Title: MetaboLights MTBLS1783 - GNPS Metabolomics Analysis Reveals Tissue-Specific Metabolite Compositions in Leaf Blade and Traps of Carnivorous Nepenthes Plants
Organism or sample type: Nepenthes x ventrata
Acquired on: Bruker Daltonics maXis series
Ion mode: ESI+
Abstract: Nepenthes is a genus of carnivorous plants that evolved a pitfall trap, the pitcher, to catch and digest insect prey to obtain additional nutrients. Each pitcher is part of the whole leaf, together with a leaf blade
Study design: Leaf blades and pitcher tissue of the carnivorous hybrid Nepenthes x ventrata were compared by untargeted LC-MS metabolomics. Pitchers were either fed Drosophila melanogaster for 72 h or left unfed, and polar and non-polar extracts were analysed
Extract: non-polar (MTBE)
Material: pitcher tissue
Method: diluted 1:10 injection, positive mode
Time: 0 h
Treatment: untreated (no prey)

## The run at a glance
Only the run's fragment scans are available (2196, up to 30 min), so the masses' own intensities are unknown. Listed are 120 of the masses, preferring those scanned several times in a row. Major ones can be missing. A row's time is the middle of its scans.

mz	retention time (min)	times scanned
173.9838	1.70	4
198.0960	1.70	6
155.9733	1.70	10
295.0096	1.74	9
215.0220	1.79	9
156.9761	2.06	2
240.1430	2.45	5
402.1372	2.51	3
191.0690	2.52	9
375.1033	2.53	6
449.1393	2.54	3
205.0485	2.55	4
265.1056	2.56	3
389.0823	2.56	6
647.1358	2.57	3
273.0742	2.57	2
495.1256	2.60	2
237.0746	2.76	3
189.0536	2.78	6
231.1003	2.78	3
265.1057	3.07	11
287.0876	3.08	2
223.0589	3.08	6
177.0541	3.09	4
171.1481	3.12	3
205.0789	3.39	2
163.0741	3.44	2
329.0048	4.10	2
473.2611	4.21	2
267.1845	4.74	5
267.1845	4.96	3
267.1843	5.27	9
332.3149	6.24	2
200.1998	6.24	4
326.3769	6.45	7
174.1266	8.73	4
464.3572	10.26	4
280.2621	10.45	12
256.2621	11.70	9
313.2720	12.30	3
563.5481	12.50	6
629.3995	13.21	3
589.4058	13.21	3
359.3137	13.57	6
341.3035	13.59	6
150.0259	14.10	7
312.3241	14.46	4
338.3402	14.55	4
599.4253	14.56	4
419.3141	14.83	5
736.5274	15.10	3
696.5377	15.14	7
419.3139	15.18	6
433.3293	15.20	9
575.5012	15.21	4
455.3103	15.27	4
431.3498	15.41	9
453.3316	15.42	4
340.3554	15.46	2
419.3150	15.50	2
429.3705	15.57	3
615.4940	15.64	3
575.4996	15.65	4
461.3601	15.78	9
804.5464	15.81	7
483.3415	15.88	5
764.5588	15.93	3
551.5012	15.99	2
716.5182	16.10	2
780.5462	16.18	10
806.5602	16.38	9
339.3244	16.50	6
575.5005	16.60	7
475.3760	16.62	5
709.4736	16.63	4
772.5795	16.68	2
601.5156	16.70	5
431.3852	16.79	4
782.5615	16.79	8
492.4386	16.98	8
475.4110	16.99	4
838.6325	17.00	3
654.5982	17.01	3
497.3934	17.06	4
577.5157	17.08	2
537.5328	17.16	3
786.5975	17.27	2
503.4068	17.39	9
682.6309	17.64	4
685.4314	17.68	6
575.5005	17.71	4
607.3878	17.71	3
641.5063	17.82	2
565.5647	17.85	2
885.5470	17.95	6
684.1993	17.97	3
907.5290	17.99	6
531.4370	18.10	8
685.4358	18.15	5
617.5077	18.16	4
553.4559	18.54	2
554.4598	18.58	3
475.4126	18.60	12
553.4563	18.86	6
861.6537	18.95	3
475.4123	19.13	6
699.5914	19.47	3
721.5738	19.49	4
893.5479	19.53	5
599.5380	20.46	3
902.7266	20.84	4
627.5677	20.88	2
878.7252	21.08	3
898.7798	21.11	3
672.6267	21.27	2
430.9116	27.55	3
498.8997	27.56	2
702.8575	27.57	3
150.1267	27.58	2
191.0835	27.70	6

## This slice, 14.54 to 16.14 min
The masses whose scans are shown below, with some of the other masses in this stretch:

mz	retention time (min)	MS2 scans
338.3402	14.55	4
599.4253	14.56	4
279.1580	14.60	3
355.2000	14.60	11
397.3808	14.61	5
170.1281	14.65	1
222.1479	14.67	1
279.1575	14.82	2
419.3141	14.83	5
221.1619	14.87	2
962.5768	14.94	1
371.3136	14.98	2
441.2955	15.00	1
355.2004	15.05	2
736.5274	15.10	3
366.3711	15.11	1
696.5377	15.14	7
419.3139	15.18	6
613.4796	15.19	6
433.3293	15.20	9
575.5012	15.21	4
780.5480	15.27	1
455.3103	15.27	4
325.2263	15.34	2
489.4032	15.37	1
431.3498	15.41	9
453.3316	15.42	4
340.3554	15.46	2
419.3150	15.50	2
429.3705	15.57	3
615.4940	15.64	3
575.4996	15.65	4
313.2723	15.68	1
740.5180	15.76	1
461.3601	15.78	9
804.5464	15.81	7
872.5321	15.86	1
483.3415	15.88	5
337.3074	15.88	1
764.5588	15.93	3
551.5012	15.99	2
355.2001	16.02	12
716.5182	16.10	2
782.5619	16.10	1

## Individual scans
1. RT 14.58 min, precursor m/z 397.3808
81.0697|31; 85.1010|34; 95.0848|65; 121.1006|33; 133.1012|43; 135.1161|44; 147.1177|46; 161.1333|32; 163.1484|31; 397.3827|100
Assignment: Ion formula C29H49+; adduct and structure open.
Peak assignments: 397.3827 C29H49+ (precursor) | 163.1484 C12H19+ | 135.1161 C10H15+ | 133.1012 C10H13+ | 121.1006 C9H13+ | 95.0848 C7H11+ | 85.1010 C6H13+ | 81.0697 C6H9+
Chance of each structure: CC=C(CCC(C)C1CCC2C3=CCC4CCCCC4(C)C3CCC21C)C(C)C as [M+H]+ 7% | CCOC1CCC2(C)C(=CCC3C2CCC2(C)C(C(C)CCCC(C)C)CCC32)C1 as [M+H-H2O]+ 5% | C=CC1CCC2(C)C(=CCC3C2CCC2(C)C(C(C)CCCC(C)C)CCC32)C1 as [M+H]+ 4% | CCC(CCC(C)C1CCC2C(CC=C3CC(O)CCC3C)=CCCC21C)C(C)C as [M+H-H2O]+ 3% | not listed 81%

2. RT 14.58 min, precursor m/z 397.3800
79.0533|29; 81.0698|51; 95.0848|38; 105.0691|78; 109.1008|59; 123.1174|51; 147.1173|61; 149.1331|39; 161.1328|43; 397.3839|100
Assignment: Tentative composition C29H49+.
Peak assignments: 397.3839 C29H49+ (precursor) | 161.1328 C12H17+ | 149.1331 C11H17+ | 147.1173 C11H15+ | 123.1174 C9H15+ | 109.1008 C8H13+ | 105.0691 C8H9+ | 95.0848 C7H11+ | 81.0698 C6H9+ | 79.0533 C6H7+

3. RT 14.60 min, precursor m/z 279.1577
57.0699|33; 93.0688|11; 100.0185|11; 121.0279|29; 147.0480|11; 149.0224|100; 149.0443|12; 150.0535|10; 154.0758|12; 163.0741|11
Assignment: Likely formula C16H22O4 ([M+H]+, ion C16H23O4+). Likely class: Benzene and substituted derivatives.
Peak assignments: 163.0741 C10H11O2+ (loss of C6H12O2) | 149.0224 C8H5O3+ (loss of C8H18O) | 121.0279 C7H5O2+ (loss of C9H18O2) | 93.0688 C7H9+ (loss of C9H14O4) | 57.0699 C4H9+
Chance of each structure for C16H22O4 [M+H]+: Diisobutyl phthalate, CC(C)COC(=O)c1ccccc1C(=O)OCC(C)C 19% | Octyl hydrogen phthalate, CCCCCCCCOC(=O)c1ccccc1C(=O)O 8% | Dibutyl phthalate, CCCCOC(=O)c1ccccc1C(=O)OCCCC 4% | not listed 69%

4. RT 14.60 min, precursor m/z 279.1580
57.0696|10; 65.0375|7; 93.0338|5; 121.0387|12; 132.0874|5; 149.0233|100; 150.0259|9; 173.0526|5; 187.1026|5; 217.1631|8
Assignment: Likely formula C16H22O4 ([M+H]+, ion C16H23O4+).
Peak assignments: 149.0233 C8H5O3+ (loss of C8H18O) | 93.0338 C6H5O+ (loss of C10H18O3) | 57.0696 C4H9+

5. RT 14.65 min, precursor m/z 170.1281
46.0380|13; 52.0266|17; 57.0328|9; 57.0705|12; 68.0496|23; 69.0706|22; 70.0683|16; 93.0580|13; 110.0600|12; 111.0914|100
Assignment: Likely formula C8H15N3O ([M+H]+, ion C8H16N3O+).
Peak assignments: 111.0914 C6H11N2+ (loss of C2H5NO) | 110.0600 C6H8NO+ (loss of C2H8N2) | 93.0580 C6H7N+• | 69.0706 C5H9+ (loss of C3H7N3O) | 68.0496 C4H6N+ (loss of C4H10N2O) | 57.0705 C4H9+ (loss of C4H7N3O) | 57.0328 C3H5O+ (loss of C5H11N3)
Chance of each structure for C8H15N3O [M+H]+: N-[(1-methylpiperidin-4-ylidene)amino]acetamide, CC(=O)NN=C1CCN(C)CC1 5% | N'-(5,5-dimethyl-3,4-dihydropyrrol-2-yl)acetohydrazide, CC(=O)NNC1=NC(C)(C)CC1 4% | 1-(3-amino-3,8-diazabicyclo[3.2.1]octan-8-yl)ethanone, CC(=O)N1C2CCC1CN(N)C2 3% | not listed 88%

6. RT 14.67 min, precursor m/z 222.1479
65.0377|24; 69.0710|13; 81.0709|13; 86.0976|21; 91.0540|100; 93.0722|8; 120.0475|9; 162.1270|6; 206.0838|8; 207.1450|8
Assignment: Ion formula C13H20NO2+; adduct and structure open.
Peak assignments: 162.1270 C11H16N+ (loss of C2H4O2) | 91.0540 C7H7+ (loss of C6H13NO2) | 65.0377 C5H5+ (loss of C8H15NO2)

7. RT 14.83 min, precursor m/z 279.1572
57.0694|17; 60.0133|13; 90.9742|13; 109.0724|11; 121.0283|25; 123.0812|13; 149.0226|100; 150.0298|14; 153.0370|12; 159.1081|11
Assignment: Likely formula C16H22O4 ([M+H]+, ion C16H23O4+).
Peak assignments: 149.0226 C8H5O3+ (loss of C8H18O) | 123.0812 C8H11O+ (loss of C8H12O3) | 121.0283 C7H5O2+ (loss of C9H18O2) | 57.0694 C4H9+

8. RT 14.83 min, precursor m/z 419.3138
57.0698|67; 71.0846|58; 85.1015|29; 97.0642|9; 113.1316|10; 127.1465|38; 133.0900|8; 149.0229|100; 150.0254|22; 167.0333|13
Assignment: Likely formula C26H42O4 ([M+H]+, ion C26H43O4+). This scan alone may not settle the call.
Peak assignments: 167.0333 C8H7O4+ | 149.0229 C8H5O3+ | 113.1316 C8H17+ | 97.0642 C6H9O+ | 85.1015 C6H13+ | 71.0846 C5H11+ | 57.0698 C4H9+

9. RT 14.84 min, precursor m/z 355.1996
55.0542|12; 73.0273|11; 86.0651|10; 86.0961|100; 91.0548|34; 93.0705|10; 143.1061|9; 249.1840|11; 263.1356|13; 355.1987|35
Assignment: Tentative composition C21H27N2O3+.
Peak assignments: 355.1987 C21H27N2O3+ (precursor) | 143.1061 C8H15O2+ | 93.0705 C7H9+ | 91.0548 C7H7+ | 86.0961 C5H12N+ | 55.0542 C4H7+

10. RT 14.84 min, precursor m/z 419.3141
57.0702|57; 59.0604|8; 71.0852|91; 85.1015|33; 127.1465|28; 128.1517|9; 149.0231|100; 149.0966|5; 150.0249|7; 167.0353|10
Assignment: Formula candidates: C26H43O4+ 0.76. Top candidate: [M+H]+ of C26H42O4. Under C26H43O4+: assigned product ions: 149.0966 C10H13O+, 149.0231 C8H5O3+, 85.1015 C6H13+, 71.0852 C5H11+, 57.0702 C4H9+. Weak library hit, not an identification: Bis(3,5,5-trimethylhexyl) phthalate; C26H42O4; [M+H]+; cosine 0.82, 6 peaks.

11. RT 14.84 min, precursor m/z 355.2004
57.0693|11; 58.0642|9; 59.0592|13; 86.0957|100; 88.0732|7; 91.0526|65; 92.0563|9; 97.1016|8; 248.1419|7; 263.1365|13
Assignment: Tentative composition C21H27N2O3+. This scan alone may not settle the call.
Peak assignments: 248.1419 C18H18N+ (loss of C3H9NO3) | 97.1016 C7H13+ | 86.0957 C5H12N+ | 58.0642 C3H8N+ | 57.0693 C4H9+

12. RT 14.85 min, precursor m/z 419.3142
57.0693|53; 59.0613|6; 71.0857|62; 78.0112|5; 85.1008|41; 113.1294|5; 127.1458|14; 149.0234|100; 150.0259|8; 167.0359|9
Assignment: Likely formula C26H42O4 ([M+H]+, ion C26H43O4+). Likely class: Benzene and substituted derivatives. This scan alone may not settle the call.
Peak assignments: 149.0234 C8H5O3+ | 85.1008 C6H13+ | 71.0857 C5H11+ | 57.0693 C4H9+

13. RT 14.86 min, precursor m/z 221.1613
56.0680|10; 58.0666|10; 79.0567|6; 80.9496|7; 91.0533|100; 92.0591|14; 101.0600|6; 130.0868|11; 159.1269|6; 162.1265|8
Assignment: Fragments with one fitting formula: 130.0868 C6H12NO2+.

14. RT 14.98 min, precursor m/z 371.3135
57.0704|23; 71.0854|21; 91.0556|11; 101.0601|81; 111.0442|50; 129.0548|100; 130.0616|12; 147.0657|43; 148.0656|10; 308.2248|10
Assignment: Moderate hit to Di(2-ethylhexyl) adipate, CCCCC(CC)COC(=O)CCCCC(=O)OCC(CC)CCCC; C22H42O4 as [M+H]+. The formula is firmer than the structure.
Peak assignments: 147.0657 C6H11O4+ | 129.0548 C6H9O3+ | 111.0442 C6H7O2+ | 101.0601 C5H9O2+ | 71.0854 C5H11+ | 57.0704 C4H9+

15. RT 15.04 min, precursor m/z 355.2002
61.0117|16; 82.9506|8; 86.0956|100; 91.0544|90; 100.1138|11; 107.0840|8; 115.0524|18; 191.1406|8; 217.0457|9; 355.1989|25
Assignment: Tentative composition C21H27N2O3+.
Peak assignments: 355.1989 C21H27N2O3+ (precursor) | 91.0544 C7H7+ | 86.0956 C5H12N+

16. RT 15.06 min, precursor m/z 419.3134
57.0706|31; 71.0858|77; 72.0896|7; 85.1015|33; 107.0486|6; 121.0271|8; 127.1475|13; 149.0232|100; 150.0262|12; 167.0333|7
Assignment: Formula candidates: C26H43O4+ 0.85. Top candidate: [M+H]+ of C26H42O4. Under C26H43O4+: fragment formulas: 167.0333 C8H7O4+, 149.0232 C8H5O3+, 127.1475 C9H19+, 107.0486 C7H7O+, 85.1015 C6H13+, 71.0858 C5H11+, 57.0706 C4H9+.

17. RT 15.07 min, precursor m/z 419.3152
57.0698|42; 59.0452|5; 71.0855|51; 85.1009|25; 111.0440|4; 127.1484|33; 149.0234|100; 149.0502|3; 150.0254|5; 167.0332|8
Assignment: Ion C26H43O4+; neutral C26H42O4, RDBE 6; structure open.
Peak assignments: 167.0332 C8H7O4+ | 149.0234 C8H5O3+ | 127.1484 C9H19+ | 85.1009 C6H13+ | 71.0855 C5H11+ | 57.0698 C4H9+

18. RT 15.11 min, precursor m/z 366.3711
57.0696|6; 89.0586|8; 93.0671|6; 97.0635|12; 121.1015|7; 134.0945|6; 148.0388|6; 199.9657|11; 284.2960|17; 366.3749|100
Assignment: Fragments with one fitting formula: 121.1015 C9H13+, 57.0696 C4H9+.

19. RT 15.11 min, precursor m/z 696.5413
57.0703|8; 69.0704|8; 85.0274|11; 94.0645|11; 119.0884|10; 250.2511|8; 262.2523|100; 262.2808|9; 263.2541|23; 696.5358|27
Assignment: Fragments with one fitting formula: 94.0645 C6H8N+, 69.0704 C5H9+, 57.0703 C4H9+.

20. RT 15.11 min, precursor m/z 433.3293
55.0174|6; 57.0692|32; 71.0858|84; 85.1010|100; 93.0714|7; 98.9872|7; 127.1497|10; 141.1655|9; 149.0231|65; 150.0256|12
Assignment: Likely formula C27H44O4 ([M+H]+, ion C27H45O4+).
Peak assignments: 149.0231 C8H5O3+ | 85.1010 C6H13+ | 71.0858 C5H11+ | 57.0692 C4H9+ | 55.0174 C3H3O+
Chance of each structure for C27H44O4 [M+H]+: CC(C)CCCCCCCOC(=O)c1ccccc1C(=O)OCCCCCCC(C)C 14% | 2-O-decyl 1-O-nonyl benzene-1,2-dicarboxylate, CCCCCCCCCCOC(=O)c1ccccc1C(=O)OCCCCCCCCC 9% | not listed 77%

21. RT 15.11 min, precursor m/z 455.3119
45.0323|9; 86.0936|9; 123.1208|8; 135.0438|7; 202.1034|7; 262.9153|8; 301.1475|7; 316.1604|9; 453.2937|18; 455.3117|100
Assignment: Appears at about the same time as scan 20, and the two masses fit one molecule, C27H44O4, as [M+H]+ there and [M+Na]+ here. The ion is then C27H44NaO4+.

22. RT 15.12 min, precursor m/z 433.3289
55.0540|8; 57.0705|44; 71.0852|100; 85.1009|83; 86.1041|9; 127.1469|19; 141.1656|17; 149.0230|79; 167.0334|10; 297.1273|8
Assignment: Likely formula C27H44O4 ([M+H]+, ion C27H45O4+). Likely class: Benzene and substituted derivatives.
Peak assignments: 167.0334 C8H7O4+ | 149.0230 C8H5O3+ | 127.1469 C9H19+ | 85.1009 C6H13+ | 71.0852 C5H11+ | 57.0705 C4H9+ | 55.0540 C4H7+
Chance of each structure for C27H44O4 [M+H]+: CC(C)CCCCCCCOC(=O)c1ccccc1C(=O)OCCCCCCC(C)C 14% | 2-O-decyl 1-O-nonyl benzene-1,2-dicarboxylate, CCCCCCCCCCOC(=O)c1ccccc1C(=O)OCCCCCCCCC 9% | not listed 77%

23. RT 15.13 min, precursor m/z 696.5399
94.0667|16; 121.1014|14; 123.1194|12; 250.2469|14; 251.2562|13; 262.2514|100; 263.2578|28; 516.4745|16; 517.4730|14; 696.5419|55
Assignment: Tentative composition C40H74NO8+. Likely class: Sphingolipids.
Peak assignments: 696.5419 C40H74NO8+ (precursor) | 262.2514 C18H32N+ | 121.1014 C9H13+

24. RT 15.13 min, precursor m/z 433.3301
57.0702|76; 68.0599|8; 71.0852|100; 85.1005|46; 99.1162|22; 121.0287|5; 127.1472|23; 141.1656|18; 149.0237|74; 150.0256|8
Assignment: Likely formula C27H44O4 ([M+H]+, ion C27H45O4+).
Peak assignments: 149.0237 C8H5O3+ | 127.1472 C9H19+ | 121.0287 C7H5O2+ | 99.1162 C7H15+ | 85.1005 C6H13+ | 71.0852 C5H11+ | 57.0702 C4H9+
Chance of each structure for C27H44O4 [M+H]+: CC(C)CCCCCCCOC(=O)c1ccccc1C(=O)OCCCCCCC(C)C 14% | 2-O-decyl 1-O-nonyl benzene-1,2-dicarboxylate, CCCCCCCCCCOC(=O)c1ccccc1C(=O)OCCCCCCCCC 9% | not listed 77%

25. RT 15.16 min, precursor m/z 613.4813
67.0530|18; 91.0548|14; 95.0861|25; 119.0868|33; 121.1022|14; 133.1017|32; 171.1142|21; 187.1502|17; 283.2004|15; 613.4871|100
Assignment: Fragments with one fitting formula: 133.1017 C10H13+, 95.0861 C7H11+, 91.0548 C7H7+. Possible markers: 91.0548 (benzyl or tropylium).

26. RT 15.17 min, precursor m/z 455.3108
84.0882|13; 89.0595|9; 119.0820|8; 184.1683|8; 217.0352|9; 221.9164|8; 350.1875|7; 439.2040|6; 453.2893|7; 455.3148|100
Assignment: Elutes with scan 20, and the two masses fit one molecule, C27H44O4, as [M+H]+ there and [M+Na]+ here. So this ion is probably C27H44NaO4+.

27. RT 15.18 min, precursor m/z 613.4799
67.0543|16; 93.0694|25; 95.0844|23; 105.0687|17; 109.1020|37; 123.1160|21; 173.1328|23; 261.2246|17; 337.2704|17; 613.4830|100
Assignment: Tentative composition C39H65O5+.

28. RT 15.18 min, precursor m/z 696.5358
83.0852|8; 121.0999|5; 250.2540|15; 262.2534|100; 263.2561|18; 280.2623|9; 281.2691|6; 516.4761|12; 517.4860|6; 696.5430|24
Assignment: Tentatively the lipid HexCer 34:3;O2 (C40H73NO8, [M+H]+). This scan alone may not settle the call.
Peak assignments: 696.5430 C40H74NO8+ (precursor) | 516.4761 C34H62NO2+ (loss of C6H12O6) | 280.2623 C18H34NO+ | 262.2534 C18H32N+ | 83.0852 C6H11+

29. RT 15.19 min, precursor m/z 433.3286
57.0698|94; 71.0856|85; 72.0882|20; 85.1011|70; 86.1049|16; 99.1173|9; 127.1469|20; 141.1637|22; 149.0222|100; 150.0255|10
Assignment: Likely formula C27H44O4 ([M+H]+, ion C27H45O4+). Likely class: Benzene and substituted derivatives.
Peak assignments: 149.0222 C8H5O3+ | 141.1637 C10H21+ | 127.1469 C9H19+ | 99.1173 C7H15+ | 85.1011 C6H13+ | 71.0856 C5H11+ | 57.0698 C4H9+
Chance of each structure for C27H44O4 [M+H]+: CC(C)CCCCCCCOC(=O)c1ccccc1C(=O)OCCCCCCC(C)C 14% | 2-O-decyl 1-O-nonyl benzene-1,2-dicarboxylate, CCCCCCCCCCOC(=O)c1ccccc1C(=O)OCCCCCCCCC 9% | not listed 77%

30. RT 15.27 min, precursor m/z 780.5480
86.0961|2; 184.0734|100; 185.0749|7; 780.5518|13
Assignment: PC 36:5, C44H78NO8P, [M+H]+; phosphatidylcholine by its class-specific fragments. Only the total of carbons and double bonds is known.
Peak assignments: 780.5518 C44H79NO8P+ (precursor) | 184.0734 C5H15NO4P+

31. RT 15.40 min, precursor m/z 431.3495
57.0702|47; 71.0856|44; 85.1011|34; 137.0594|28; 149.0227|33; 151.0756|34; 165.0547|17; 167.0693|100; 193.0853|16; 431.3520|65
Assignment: Tentative composition C28H47O3+.
Peak assignments: 431.3520 C28H47O3+ (precursor) | 193.0853 C11H13O3+ | 167.0693 C9H11O3+ | 165.0547 C9H9O3+ | 151.0756 C9H11O2+ | 149.0227 C8H5O3+ | 137.0594 C8H9O2+ | 85.1011 C6H13+ | 71.0856 C5H11+ | 57.0702 C4H9+

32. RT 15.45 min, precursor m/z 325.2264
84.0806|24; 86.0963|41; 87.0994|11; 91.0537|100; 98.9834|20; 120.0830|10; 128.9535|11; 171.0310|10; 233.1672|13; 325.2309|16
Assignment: Ion formula C21H29N2O+; adduct and structure open.
Peak assignments: 91.0537 C7H7+ | 86.0963 C5H12N+ | 84.0806 C5H10N+

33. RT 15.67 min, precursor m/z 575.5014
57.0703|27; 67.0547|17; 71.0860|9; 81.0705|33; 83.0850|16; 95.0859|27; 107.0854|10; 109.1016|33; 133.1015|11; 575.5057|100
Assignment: Ion formula C37H67O4+; adduct and structure open. Likely class: Glycerolipids.
Peak assignments: 575.5057 C37H67O4+ (precursor) | 133.1015 C10H13+ | 109.1016 C8H13+ | 107.0854 C8H11+ | 95.0859 C7H11+ | 83.0850 C6H11+ | 81.0705 C6H9+ | 71.0860 C5H11+ | 67.0547 C5H7+ | 57.0703 C4H9+

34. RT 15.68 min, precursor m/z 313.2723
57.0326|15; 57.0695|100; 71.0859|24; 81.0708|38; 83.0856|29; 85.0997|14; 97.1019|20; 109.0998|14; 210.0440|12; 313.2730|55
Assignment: Ion formula C19H37O3+; adduct and structure open.
Peak assignments: 313.2730 C19H37O3+ (precursor) | 97.1019 C7H13+ | 83.0856 C6H11+ | 71.0859 C5H11+ | 57.0695 C4H9+ | 57.0326 C3H5O+

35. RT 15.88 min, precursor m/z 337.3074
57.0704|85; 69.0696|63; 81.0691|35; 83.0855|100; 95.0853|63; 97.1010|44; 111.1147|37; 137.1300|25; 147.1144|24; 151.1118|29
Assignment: Ion formula C22H41O2+; adduct and structure open.
Peak assignments: 151.1118 C10H15O+ (loss of C12H26O) | 97.1010 C7H13+ | 95.0853 C7H11+ | 83.0855 C6H11+ | 81.0691 C6H9+ | 69.0696 C5H9+ | 57.0704 C4H9+

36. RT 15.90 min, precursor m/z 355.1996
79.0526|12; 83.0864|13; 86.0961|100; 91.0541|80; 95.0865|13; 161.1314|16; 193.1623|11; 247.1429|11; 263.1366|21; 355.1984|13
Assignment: Ion formula C21H27N2O3+; adduct and structure open.
Peak assignments: 355.1984 C21H27N2O3+ (precursor) | 247.1429 C14H19N2O2+ (loss of C7H8O) | 161.1314 C12H17+ (loss of C9H10N2O3) | 91.0541 C7H7+ | 86.0961 C5H12N+

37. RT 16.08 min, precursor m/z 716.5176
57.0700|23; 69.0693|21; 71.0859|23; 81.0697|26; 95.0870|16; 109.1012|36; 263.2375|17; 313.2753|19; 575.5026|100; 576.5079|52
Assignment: phosphatidylethanolamine; PE 34:2; C39H74NO8P; [M+H]+. Sum composition; the individual chains are not resolved.
Peak assignments: 576.5079 C33H71NO4P+ (loss of C6H4O4) | 575.5026 C37H67O4+ (loss of C2H8NO4P) | 313.2753 C22H35N+• | 263.2375 C18H31O+ | 109.1012 C8H13+ | 81.0697 C6H9+ | 71.0859 C5H11+ | 69.0693 C5H9+ | 57.0700 C4H9+

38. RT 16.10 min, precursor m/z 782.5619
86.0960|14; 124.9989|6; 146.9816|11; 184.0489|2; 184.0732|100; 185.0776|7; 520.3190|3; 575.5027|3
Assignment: Ion formula C42H82NNaO8P+; adduct and structure open.
Peak assignments: 146.9816 C2H5NaO4P+ | 86.0960 C5H12N+

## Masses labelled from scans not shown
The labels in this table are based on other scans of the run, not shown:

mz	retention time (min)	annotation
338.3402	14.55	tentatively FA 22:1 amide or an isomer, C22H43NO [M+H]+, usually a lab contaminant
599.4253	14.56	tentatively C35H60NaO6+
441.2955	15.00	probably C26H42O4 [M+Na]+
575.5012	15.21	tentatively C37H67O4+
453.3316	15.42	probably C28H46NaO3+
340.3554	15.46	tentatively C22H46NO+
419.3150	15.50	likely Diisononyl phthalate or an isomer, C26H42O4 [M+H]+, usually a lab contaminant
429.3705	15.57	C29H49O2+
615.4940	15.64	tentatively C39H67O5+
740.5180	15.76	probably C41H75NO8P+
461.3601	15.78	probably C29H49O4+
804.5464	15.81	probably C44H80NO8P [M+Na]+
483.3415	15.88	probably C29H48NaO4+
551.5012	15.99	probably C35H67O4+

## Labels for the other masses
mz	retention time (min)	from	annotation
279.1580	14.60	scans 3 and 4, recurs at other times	probably C16H22O4 [M+H]+ (perhaps background, or a peak's tail)
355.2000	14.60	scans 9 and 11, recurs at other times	tentatively C21H27N2O3+ (perhaps background, or a peak's tail)
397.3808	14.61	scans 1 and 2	C29H49+
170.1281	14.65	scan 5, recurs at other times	probably C8H15N3O [M+H]+ (perhaps background, or a peak's tail)
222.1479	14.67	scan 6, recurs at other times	C13H20NO2+ (perhaps background, or a peak's tail)
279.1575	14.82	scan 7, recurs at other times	probably C16H22O4 [M+H]+ (perhaps background, or a peak's tail)
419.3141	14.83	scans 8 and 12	probably C26H42O4 [M+H]+
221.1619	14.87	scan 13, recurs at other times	unknown (perhaps background, or a peak's tail)
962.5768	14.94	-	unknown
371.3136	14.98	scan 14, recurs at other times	tentatively Di(2-ethylhexyl) adipate or an isomer, C22H42O4 [M+H]+, usually a lab contaminant (perhaps background, or a peak's tail)
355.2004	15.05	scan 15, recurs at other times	tentatively C21H27N2O3+ (perhaps background, or a peak's tail)
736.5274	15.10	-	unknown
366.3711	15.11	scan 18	unknown
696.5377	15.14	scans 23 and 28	tentatively HexCer 34:3;O2, C40H73NO8 [M+H]+
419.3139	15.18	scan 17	C26H43O4+
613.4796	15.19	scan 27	tentatively C39H65O5+
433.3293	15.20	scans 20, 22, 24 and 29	probably C27H44O4 [M+H]+
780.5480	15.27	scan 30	PC 36:5, C44H78NO8P [M+H]+
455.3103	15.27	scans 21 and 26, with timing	probably [M+Na]+ of the molecule that gives 433.3293 (C27H44O4)
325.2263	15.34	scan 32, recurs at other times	C21H29N2O+ (perhaps background, or a peak's tail)
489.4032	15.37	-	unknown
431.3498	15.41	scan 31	tentatively C28H47O3+
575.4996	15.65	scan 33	C37H67O4+
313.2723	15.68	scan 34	C19H37O3+
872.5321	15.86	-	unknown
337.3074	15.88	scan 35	C22H41O2+
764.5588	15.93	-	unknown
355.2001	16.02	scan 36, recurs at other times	C21H27N2O3+ (perhaps background, or a peak's tail)
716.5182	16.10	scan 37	PE 34:2, C39H74NO8P [M+H]+
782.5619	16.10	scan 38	C42H82NNaO8P+

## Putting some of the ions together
- At 15.20 min, 2 masses probably come from one molecule, C27H44O4: 433.3293 [M+H]+ and 455.3103 [M+Na]+.